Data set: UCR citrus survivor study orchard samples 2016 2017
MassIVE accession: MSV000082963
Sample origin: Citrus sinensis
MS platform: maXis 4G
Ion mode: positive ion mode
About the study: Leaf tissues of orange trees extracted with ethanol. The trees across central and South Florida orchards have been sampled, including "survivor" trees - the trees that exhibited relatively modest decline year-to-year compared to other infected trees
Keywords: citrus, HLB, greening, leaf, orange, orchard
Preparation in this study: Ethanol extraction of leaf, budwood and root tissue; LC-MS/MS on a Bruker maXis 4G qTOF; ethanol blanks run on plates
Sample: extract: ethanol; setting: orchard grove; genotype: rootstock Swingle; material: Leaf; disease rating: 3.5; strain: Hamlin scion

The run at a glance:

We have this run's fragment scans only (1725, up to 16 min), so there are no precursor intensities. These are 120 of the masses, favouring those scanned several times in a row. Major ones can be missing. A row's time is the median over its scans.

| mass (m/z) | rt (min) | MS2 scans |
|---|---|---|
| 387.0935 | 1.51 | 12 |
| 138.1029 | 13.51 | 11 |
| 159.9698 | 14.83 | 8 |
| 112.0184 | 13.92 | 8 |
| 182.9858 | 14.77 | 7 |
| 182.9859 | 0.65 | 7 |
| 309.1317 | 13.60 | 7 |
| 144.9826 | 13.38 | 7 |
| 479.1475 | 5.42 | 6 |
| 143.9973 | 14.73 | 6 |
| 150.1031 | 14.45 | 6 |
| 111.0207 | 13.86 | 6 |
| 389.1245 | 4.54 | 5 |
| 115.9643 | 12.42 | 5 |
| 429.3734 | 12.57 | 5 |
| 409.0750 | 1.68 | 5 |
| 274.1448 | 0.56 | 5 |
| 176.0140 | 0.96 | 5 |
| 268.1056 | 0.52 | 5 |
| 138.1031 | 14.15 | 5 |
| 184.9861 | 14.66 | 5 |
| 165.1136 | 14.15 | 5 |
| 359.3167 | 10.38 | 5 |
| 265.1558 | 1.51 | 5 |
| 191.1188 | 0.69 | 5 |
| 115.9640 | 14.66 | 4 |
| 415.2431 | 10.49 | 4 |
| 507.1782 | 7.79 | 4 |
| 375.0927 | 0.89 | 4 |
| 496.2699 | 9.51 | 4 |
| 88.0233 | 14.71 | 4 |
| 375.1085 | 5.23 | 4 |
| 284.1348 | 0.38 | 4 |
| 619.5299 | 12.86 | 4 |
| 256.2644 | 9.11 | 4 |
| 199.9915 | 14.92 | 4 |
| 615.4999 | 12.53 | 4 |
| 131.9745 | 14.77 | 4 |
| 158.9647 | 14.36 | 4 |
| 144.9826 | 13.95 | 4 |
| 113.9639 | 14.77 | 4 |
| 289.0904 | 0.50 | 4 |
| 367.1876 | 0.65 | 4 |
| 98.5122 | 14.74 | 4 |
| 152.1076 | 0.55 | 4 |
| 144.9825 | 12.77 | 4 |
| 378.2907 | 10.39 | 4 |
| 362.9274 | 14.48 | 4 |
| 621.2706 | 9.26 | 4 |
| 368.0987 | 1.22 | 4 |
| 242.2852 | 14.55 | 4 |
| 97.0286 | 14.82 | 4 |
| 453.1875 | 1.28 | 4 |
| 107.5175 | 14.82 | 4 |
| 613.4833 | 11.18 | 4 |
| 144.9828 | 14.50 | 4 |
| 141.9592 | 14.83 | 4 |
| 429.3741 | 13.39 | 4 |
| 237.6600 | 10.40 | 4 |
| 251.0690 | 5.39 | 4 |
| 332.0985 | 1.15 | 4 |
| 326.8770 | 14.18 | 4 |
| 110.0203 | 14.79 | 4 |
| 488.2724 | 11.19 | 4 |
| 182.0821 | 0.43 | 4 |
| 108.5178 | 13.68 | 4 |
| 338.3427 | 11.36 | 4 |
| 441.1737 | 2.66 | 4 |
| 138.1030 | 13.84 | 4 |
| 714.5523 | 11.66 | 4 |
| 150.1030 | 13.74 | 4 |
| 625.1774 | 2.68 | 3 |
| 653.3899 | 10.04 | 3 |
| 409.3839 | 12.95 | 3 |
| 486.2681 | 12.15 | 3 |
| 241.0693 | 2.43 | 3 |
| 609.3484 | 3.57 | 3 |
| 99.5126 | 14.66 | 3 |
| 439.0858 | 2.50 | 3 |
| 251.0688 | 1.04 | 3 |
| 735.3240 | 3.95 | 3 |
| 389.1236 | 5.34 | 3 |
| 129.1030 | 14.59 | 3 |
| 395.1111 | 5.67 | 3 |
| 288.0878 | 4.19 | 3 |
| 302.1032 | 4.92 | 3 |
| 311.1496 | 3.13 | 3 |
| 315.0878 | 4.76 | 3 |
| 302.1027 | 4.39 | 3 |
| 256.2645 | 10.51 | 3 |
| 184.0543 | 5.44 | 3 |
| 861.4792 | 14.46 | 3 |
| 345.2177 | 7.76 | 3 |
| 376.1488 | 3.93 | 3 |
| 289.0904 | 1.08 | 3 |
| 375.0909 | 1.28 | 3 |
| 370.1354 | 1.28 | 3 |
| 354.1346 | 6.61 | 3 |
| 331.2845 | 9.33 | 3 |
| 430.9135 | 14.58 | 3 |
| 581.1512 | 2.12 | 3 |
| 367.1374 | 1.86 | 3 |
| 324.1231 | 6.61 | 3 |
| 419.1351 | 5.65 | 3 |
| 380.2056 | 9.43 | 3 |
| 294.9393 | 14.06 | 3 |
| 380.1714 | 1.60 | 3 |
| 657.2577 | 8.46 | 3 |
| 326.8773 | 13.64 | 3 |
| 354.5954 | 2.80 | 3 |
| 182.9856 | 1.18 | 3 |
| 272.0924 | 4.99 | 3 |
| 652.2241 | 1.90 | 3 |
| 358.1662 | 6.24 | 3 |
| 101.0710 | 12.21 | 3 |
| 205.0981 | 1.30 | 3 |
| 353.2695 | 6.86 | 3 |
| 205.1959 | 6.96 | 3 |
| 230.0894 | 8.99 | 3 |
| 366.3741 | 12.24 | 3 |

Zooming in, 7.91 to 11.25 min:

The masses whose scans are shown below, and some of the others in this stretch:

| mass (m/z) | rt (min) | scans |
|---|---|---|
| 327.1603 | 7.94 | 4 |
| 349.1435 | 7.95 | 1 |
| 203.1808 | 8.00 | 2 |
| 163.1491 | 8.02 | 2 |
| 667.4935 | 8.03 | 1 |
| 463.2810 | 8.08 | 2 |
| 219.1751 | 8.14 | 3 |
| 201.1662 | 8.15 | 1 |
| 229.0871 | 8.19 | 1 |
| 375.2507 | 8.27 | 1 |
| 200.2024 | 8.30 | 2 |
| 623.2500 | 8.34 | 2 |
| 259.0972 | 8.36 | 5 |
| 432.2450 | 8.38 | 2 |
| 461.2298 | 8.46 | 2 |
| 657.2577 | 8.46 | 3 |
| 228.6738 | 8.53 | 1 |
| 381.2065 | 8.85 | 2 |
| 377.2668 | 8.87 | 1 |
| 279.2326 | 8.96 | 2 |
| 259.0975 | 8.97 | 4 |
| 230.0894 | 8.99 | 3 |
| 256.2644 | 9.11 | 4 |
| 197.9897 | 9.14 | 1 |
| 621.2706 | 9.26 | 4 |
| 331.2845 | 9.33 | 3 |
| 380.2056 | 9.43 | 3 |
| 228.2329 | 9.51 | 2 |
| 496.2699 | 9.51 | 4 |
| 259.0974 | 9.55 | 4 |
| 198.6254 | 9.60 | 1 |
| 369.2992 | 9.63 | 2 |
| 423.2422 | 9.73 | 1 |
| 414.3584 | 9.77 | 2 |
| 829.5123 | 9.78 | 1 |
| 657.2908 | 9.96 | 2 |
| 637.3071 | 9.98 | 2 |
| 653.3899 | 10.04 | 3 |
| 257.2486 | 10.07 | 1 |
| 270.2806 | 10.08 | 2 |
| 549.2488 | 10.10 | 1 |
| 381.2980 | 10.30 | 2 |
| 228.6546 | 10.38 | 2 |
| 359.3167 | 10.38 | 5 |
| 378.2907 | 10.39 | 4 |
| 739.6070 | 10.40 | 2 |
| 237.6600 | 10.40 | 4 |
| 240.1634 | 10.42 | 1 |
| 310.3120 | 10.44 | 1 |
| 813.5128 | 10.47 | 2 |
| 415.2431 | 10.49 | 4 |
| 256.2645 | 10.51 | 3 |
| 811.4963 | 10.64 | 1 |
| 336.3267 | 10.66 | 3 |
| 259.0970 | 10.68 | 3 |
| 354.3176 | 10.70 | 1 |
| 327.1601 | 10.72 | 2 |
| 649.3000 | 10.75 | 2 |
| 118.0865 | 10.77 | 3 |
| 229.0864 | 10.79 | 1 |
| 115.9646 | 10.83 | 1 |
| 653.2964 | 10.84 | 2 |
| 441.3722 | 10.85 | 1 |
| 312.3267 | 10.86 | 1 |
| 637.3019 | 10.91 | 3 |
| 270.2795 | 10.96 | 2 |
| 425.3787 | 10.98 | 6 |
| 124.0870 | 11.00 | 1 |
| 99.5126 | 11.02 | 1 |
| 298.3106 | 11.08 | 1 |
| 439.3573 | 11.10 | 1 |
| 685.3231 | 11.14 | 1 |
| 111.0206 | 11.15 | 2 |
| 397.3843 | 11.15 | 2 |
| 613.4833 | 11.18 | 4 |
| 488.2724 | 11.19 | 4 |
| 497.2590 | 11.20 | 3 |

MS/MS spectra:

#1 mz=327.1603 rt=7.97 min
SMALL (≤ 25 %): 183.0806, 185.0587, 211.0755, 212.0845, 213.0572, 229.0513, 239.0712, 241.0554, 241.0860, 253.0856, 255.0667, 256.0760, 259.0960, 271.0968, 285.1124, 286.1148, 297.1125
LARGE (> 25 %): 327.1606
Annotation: C20H23O4+; most likely C20H22O4 as [M+H]+. No structure assigned. Estimated probability 0.95.
Ranked candidates for C20H22O4 [M+H]+: Dentatin, C=CC(C)(C)c1c2c(c(OC)c3ccc(=O)oc13)C=CC(C)(C)O2: 22%; C=CC(C)(C)c1c(OC)c2c(c3ccc(=O)oc13)OC(C)(C)C=C2: 17%; something else: 61%
Assigned peaks: 183.0806 C13H11O+; 185.0587 C12H9O2+; 211.0755 C14H11O2+; 229.0513 C13H9O4+ loss of C7H14; 239.0712 C15H11O3+ loss of C5H12O; 241.0860 C15H13O3+ loss of C5H10O; 253.0856 C16H13O3+ loss of C4H10O; 255.0667 C15H11O4+ loss of C5H12; 259.0960 C15H15O4+ loss of C5H8; 271.0968 C16H15O4+ loss of C4H8; 285.1124 C17H17O4+ loss of C3H6; 297.1125 C18H17O4+ loss of C2H6; 327.1606 precursor

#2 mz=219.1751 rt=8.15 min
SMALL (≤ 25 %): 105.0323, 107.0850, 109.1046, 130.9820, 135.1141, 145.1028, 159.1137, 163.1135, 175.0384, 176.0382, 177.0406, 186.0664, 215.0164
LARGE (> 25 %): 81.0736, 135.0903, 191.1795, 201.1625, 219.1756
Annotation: Composition C15H23O+; not identified further. Estimated probability 0.97.
Assigned peaks: 105.0323 C7H5O+; 107.0850 C8H11+; 145.1028 C11H13+ loss of C4H10O; 163.1135 C11H15O+ loss of C4H8; 191.1795 C14H23+ loss of CO; 201.1625 C15H21+ loss of H2O; 219.1756 precursor

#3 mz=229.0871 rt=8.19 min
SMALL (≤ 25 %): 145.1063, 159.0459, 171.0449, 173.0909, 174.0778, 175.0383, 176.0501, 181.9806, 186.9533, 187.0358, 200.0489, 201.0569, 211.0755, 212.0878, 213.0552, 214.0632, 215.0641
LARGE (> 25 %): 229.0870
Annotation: Composition C14H13O3+; not identified further. Estimated probability 0.98.
Ranked candidates: Seselin, CC1(C)C=Cc2c(ccc3ccc(=O)oc23)O1 as [M+H]+: 10%; Marmesin, CC(C)(O)C1Cc2cc3ccc(=O)oc3cc2O1 as [M+H-H2O]+: 10%; 2-prop-1-en-2-yl-2,3-dihydrofuro[2,3-g]chromen-6-one, C=C(C)C1Cc2cc3oc(=O)ccc3cc2O1 as [M+H]+: 9%; something else: 71%
Assigned peaks: 159.0459 C10H7O2+ loss of C4H6O; 171.0449 C11H7O2+ loss of C3H6O; 175.0383 C10H7O3+ loss of C4H6; 201.0569 C12H9O3+ loss of C2H4; 211.0755 C14H11O2+ loss of H2O; 213.0552 C13H9O3+ loss of CH4; 229.0870 precursor

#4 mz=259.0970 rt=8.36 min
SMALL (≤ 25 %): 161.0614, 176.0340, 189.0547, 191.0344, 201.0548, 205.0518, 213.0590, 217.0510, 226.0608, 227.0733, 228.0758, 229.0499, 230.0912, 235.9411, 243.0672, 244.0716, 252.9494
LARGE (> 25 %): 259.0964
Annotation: Composition C15H15O4+; not identified further. Estimated probability 1.00.
Assigned peaks: 161.0614 C10H9O2+ loss of C5H6O2; 189.0547 C11H9O3+ loss of C4H6O; 191.0344 C10H7O4+ loss of C5H8; 201.0548 C12H9O3+ loss of C3H6O; 205.0518 C11H9O4+ loss of C4H6; 217.0510 C12H9O4+ loss of C3H6; 229.0499 C13H9O4+ loss of C2H6; 243.0672 C14H11O4+ loss of CH4; 259.0964 precursor

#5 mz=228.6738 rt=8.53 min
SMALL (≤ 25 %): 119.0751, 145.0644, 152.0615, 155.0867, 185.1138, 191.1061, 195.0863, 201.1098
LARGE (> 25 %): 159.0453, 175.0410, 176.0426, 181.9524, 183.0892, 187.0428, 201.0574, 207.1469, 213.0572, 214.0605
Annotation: Not annotated.

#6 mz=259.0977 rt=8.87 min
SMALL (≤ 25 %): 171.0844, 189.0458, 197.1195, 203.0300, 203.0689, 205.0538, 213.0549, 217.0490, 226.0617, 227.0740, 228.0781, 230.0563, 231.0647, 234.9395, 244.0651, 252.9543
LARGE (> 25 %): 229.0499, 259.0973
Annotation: Composition C15H15O4+; not identified further. Estimated probability 0.96.
Ranked candidates for C15H14O4 [M+H]+: 5-Methoxyseselin, COc1cc2c(c3oc(=O)ccc13)C=CC(C)(C)O2: 9%; Xanthoxyletin, COc1c2c(cc3oc(=O)ccc13)OC(C)(C)C=C2: 8%; 4-methoxy-8,8-dimethylpyrano[2,3-f]chromen-2-one, COc1cc(=O)oc2c3c(ccc12)OC(C)(C)C=C3: 7%; something else: 76%
Assigned peaks: 203.0689 C12H11O3+ loss of C3H4O; 213.0549 C13H9O3+ loss of C2H6O; 217.0490 C12H9O4+ loss of C3H6; 229.0499 C13H9O4+ loss of C2H6; 231.0647 C13H11O4+ loss of C2H4; 259.0973 precursor

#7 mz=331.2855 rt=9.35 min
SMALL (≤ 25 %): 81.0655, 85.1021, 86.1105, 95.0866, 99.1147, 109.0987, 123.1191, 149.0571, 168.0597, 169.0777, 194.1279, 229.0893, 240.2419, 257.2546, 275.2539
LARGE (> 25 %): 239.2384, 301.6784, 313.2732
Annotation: Composition C19H39O4+; not identified further. Estimated probability 0.99.
Assigned peaks: 85.1021 C6H13+; 95.0866 C7H11+; 239.2384 C16H31O+ loss of C3H8O3; 313.2732 C19H37O3+ loss of H2O

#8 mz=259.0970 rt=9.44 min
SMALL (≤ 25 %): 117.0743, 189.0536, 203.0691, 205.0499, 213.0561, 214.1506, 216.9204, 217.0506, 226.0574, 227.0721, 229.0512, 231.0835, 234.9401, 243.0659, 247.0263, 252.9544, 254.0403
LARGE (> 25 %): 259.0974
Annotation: Composition C15H15O4+; not identified further. Estimated probability 0.97.
Ranked candidates for C15H14O4 [M+H]+: 4-methoxy-8,8-dimethylpyrano[2,3-f]chromen-2-one, COc1cc(=O)oc2c3c(ccc12)OC(C)(C)C=C3: 4%; 5-Methoxyseselin, COc1cc2c(c3oc(=O)ccc13)C=CC(C)(C)O2: 4%; Xanthoxyletin, COc1c2c(cc3oc(=O)ccc13)OC(C)(C)C=C2: 4%; something else: 88%
Assigned peaks: 189.0536 C11H9O3+ loss of C4H6O; 203.0691 C12H11O3+ loss of C3H4O; 205.0499 C11H9O4+ loss of C4H6; 213.0561 C13H9O3+ loss of C2H6O; 217.0506 C12H9O4+ loss of C3H6; 227.0721 C14H11O3+ loss of CH4O; 229.0512 C13H9O4+ loss of C2H6; 243.0659 C14H11O4+ loss of CH4; 259.0974 precursor

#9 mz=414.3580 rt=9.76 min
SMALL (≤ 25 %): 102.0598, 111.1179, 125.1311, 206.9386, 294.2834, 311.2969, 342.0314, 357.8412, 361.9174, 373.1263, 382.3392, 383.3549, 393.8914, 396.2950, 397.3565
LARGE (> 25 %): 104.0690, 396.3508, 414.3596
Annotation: Ion formula probably C24H48NO4+. Much of the strong signal is not assigned to this ion.

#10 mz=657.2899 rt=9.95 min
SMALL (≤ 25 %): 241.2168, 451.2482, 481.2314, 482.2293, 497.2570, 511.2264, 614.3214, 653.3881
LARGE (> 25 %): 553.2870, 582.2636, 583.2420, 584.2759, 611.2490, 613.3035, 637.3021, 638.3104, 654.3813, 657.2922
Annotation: Precursor loses CO2 to 613.3035, C2H6O to 611.2490.

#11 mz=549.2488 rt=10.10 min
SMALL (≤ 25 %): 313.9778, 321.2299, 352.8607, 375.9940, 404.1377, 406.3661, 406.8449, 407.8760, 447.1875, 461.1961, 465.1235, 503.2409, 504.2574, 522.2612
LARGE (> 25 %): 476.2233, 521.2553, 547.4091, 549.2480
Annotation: Precursor loses CO to 521.2553.

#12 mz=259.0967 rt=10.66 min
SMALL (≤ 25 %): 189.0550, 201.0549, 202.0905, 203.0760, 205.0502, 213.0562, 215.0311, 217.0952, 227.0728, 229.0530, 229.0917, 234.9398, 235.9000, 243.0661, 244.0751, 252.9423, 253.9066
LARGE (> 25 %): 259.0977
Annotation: Composition C15H15O4+; not identified further.

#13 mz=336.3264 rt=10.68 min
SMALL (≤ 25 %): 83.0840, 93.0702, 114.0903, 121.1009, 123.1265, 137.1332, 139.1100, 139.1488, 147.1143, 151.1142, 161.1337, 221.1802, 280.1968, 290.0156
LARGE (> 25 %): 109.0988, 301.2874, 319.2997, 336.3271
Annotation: Ion formula probably C22H42NO+. Estimated probability 0.60.
Assigned peaks: 93.0702 C7H9+; 114.0903 C6H12NO+; 121.1009 C9H13+; 137.1332 C10H17+; 139.1488 C10H19+; 161.1337 C12H17+; 301.2874 C22H37+ loss of H2O + NH3; 319.2997 C22H39O+ loss of NH3; 336.3271 precursor

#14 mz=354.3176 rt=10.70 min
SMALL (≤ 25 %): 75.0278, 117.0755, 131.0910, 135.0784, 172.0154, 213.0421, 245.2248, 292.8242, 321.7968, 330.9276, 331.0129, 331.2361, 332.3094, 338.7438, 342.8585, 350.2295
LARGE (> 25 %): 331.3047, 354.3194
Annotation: Unassigned.

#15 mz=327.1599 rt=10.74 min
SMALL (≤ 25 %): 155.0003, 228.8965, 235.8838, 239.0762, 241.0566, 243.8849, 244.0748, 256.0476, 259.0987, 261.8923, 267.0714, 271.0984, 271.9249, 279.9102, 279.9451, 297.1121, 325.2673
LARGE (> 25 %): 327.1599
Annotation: Ion formula probably C20H23O4+.

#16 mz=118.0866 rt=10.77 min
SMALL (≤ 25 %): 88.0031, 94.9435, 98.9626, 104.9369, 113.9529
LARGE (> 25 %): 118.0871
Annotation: Ion formula probably C5H12NO2+.

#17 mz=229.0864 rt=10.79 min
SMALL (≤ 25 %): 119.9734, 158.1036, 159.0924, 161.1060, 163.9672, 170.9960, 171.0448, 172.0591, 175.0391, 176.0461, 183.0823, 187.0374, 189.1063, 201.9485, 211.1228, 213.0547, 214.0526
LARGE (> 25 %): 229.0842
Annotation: Composition C14H13O3+; not identified further.

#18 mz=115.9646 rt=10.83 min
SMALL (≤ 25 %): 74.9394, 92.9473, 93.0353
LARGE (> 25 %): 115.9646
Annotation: Reads as inorganic or metal-containing ion. This scan alone may not settle the call. Estimated probability 0.75.

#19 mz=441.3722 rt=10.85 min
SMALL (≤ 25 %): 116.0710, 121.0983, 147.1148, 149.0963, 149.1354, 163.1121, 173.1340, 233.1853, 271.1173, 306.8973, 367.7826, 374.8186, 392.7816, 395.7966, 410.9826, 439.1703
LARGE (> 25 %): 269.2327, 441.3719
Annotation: Composition C30H49O2+; not identified further. This scan alone may not settle the call.

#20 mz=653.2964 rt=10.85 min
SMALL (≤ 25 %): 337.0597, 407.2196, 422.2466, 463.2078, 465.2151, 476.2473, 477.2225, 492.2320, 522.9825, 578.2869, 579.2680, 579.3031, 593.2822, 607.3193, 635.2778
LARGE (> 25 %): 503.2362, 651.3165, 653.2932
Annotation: Ion formula probably C37H41N4O7+. This scan alone may not settle the call. Estimated probability 0.73.
Assigned peaks: 463.2078 C35H27O+; 503.2362 C33H31N2O3+; 579.3031 C35H39N4O4+ loss of C2H2O3; 593.2822 C35H37N4O5+ loss of C2H4O2; 653.2932 precursor

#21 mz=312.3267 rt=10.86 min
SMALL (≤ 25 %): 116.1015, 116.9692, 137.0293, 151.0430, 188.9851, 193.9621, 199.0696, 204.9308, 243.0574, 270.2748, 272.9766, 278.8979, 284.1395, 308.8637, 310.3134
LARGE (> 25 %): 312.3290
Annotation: Ion formula probably C20H42NO+. This scan alone may not settle the call.

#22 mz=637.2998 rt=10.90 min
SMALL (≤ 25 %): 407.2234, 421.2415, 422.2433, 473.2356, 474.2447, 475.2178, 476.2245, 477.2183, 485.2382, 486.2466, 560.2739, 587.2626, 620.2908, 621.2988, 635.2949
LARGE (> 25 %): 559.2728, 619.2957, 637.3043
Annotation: Ion formula probably C37H41N4O6+. This scan alone may not settle the call. Estimated probability 0.73.
Assigned peaks: 422.2433 C25H32N3O3+; 474.2447 C33H32NO2+; 476.2245 C32H30NO3+; 486.2466 C34H32NO2+; 559.2728 C35H35N4O3+ loss of C2H6O3; 587.2626 C36H35N4O4+; 619.2957 C37H39N4O5+ loss of H2O; 637.3043 precursor

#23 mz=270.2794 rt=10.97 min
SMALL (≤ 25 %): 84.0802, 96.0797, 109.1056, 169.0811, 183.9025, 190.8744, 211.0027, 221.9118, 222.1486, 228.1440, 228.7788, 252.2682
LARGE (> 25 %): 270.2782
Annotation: Ion formula probably C17H36NO+.

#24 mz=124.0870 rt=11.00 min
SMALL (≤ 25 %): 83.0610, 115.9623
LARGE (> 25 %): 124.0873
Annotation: Ion formula probably C6H10N3+.

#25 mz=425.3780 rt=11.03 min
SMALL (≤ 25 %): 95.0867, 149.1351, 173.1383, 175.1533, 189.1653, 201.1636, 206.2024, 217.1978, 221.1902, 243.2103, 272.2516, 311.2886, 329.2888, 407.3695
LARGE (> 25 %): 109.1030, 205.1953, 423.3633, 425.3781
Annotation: Composition C30H49O+; not identified further.

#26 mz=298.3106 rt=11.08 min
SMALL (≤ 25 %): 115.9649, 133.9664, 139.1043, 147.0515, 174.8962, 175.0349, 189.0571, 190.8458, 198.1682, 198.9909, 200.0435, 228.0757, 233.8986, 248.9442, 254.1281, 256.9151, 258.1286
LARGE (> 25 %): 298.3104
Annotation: Ion formula probably C19H40NO+.

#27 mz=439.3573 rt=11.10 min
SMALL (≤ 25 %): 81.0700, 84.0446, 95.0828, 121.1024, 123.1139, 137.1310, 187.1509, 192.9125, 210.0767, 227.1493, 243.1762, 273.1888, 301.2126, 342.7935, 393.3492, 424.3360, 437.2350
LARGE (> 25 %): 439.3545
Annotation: Ion formula probably C30H47O2+.

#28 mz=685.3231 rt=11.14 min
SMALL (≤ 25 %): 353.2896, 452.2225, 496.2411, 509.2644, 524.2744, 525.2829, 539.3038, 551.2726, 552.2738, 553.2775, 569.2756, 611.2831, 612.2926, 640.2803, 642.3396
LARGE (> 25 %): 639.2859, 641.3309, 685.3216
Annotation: Precursor loses CO2 to 641.3309, C2H6O to 639.2859.

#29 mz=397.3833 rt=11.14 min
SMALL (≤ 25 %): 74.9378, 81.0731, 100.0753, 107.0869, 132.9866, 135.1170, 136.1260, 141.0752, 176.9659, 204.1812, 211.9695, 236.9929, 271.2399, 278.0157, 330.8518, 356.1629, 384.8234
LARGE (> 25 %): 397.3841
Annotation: Ion formula probably C29H49+. This scan alone may not settle the call.

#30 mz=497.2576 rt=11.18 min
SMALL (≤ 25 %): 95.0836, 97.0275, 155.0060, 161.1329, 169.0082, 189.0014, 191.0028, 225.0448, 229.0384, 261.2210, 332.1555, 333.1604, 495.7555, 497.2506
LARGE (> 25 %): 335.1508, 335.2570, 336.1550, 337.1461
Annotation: Fragments with one fitting formula: 161.1329 C12H17+.

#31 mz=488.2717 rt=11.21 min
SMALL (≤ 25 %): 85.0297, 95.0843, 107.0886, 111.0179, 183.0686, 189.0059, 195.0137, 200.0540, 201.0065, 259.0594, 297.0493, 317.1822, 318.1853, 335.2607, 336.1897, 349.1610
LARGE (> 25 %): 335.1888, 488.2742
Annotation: Fragments with one fitting formula: 111.0179 C4H3N2O2+, 85.0297 C4H5O2+.

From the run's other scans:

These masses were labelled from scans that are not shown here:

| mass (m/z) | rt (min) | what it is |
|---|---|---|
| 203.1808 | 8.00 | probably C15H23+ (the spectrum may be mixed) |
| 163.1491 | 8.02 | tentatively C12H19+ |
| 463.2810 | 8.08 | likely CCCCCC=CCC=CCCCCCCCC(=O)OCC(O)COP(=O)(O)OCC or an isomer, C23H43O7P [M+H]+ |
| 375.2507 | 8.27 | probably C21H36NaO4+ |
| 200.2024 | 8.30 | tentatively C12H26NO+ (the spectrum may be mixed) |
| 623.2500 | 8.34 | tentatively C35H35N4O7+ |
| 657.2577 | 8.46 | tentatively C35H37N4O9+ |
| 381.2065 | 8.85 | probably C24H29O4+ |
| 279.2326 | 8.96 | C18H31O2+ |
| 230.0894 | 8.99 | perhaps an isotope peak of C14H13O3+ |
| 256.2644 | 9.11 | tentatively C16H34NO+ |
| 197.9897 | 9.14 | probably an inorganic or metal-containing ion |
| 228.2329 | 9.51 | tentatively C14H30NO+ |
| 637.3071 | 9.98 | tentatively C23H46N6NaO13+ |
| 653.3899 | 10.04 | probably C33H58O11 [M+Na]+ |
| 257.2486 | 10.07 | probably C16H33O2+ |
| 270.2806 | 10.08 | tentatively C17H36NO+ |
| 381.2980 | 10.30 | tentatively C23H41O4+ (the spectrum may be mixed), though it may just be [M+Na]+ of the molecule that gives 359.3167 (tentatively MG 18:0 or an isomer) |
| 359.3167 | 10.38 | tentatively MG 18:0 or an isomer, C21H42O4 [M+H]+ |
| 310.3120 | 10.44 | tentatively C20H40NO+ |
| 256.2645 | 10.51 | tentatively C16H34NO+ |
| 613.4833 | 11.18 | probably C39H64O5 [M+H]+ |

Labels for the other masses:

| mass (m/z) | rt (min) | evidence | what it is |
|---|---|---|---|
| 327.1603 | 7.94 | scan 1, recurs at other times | probably C20H22O4 [M+H]+ (perhaps background, or a peak's tail) |
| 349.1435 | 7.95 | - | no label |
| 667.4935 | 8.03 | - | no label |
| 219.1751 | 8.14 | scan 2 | C15H23O+ |
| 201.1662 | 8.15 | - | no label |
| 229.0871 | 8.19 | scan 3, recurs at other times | C14H13O3+ (perhaps background, or a peak's tail) |
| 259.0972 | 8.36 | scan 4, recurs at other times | C15H15O4+ (perhaps background, or a peak's tail) |
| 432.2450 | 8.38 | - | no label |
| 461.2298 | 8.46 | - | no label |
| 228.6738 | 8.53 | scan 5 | no label |
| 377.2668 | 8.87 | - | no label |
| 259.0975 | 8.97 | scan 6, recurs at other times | C15H15O4+ (perhaps background, or a peak's tail) |
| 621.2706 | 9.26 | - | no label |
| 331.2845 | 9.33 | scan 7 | C19H39O4+ |
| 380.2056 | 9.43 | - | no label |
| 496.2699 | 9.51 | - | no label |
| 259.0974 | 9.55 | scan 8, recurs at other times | C15H15O4+ (perhaps background, or a peak's tail) |
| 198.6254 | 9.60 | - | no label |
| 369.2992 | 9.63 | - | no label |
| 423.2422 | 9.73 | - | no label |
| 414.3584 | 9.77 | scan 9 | tentatively C24H48NO4+ (the spectrum may be mixed) |
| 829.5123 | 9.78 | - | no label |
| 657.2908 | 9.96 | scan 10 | no label |
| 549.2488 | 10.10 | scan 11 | no label |
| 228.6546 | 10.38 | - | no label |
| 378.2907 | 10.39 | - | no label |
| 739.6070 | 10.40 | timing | probably [2M+Na]+ of the molecule that gives 359.3167 (tentatively MG 18:0 or an isomer) |
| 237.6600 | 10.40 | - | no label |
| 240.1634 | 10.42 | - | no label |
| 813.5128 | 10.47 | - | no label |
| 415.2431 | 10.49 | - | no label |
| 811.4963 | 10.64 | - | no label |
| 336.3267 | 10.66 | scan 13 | tentatively C22H42NO+ |
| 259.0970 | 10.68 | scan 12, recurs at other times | probably C15H15O4+ (perhaps background, or a peak's tail) |
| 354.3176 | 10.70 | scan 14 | no label |
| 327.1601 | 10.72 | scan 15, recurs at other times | tentatively C20H23O4+ (perhaps background, or a peak's tail) |
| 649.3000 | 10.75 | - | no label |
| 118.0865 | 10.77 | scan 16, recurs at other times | tentatively C5H12NO2+ (perhaps background, or a peak's tail) |
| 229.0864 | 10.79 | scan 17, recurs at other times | probably C14H13O3+ (perhaps background, or a peak's tail) |
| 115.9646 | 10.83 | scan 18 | probably an inorganic or metal-containing ion |
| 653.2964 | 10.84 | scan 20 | tentatively C37H41N4O7+ |
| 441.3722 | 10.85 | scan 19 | probably C30H49O2+ |
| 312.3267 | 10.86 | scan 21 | tentatively C20H42NO+ |
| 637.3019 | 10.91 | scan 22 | tentatively C37H41N4O6+ |
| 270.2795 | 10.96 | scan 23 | tentatively C17H36NO+ |
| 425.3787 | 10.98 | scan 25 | probably C30H49O+ |
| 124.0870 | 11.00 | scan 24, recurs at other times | tentatively C6H10N3+ (perhaps background, or a peak's tail) |
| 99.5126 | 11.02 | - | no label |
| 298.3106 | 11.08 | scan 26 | tentatively C19H40NO+ |
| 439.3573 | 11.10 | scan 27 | tentatively C30H47O2+ |
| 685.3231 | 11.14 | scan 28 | no label |
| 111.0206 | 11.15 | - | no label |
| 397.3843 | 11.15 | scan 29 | tentatively C29H49+ |
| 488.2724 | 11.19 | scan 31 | no label |
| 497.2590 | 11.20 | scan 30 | no label |

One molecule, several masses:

- At 10.38 min, 2 masses probably come from one molecule, tentatively MG 18:0 or an isomer (C21H42O4): 359.3167 [M+H]+ and 739.6070 [2M+Na]+.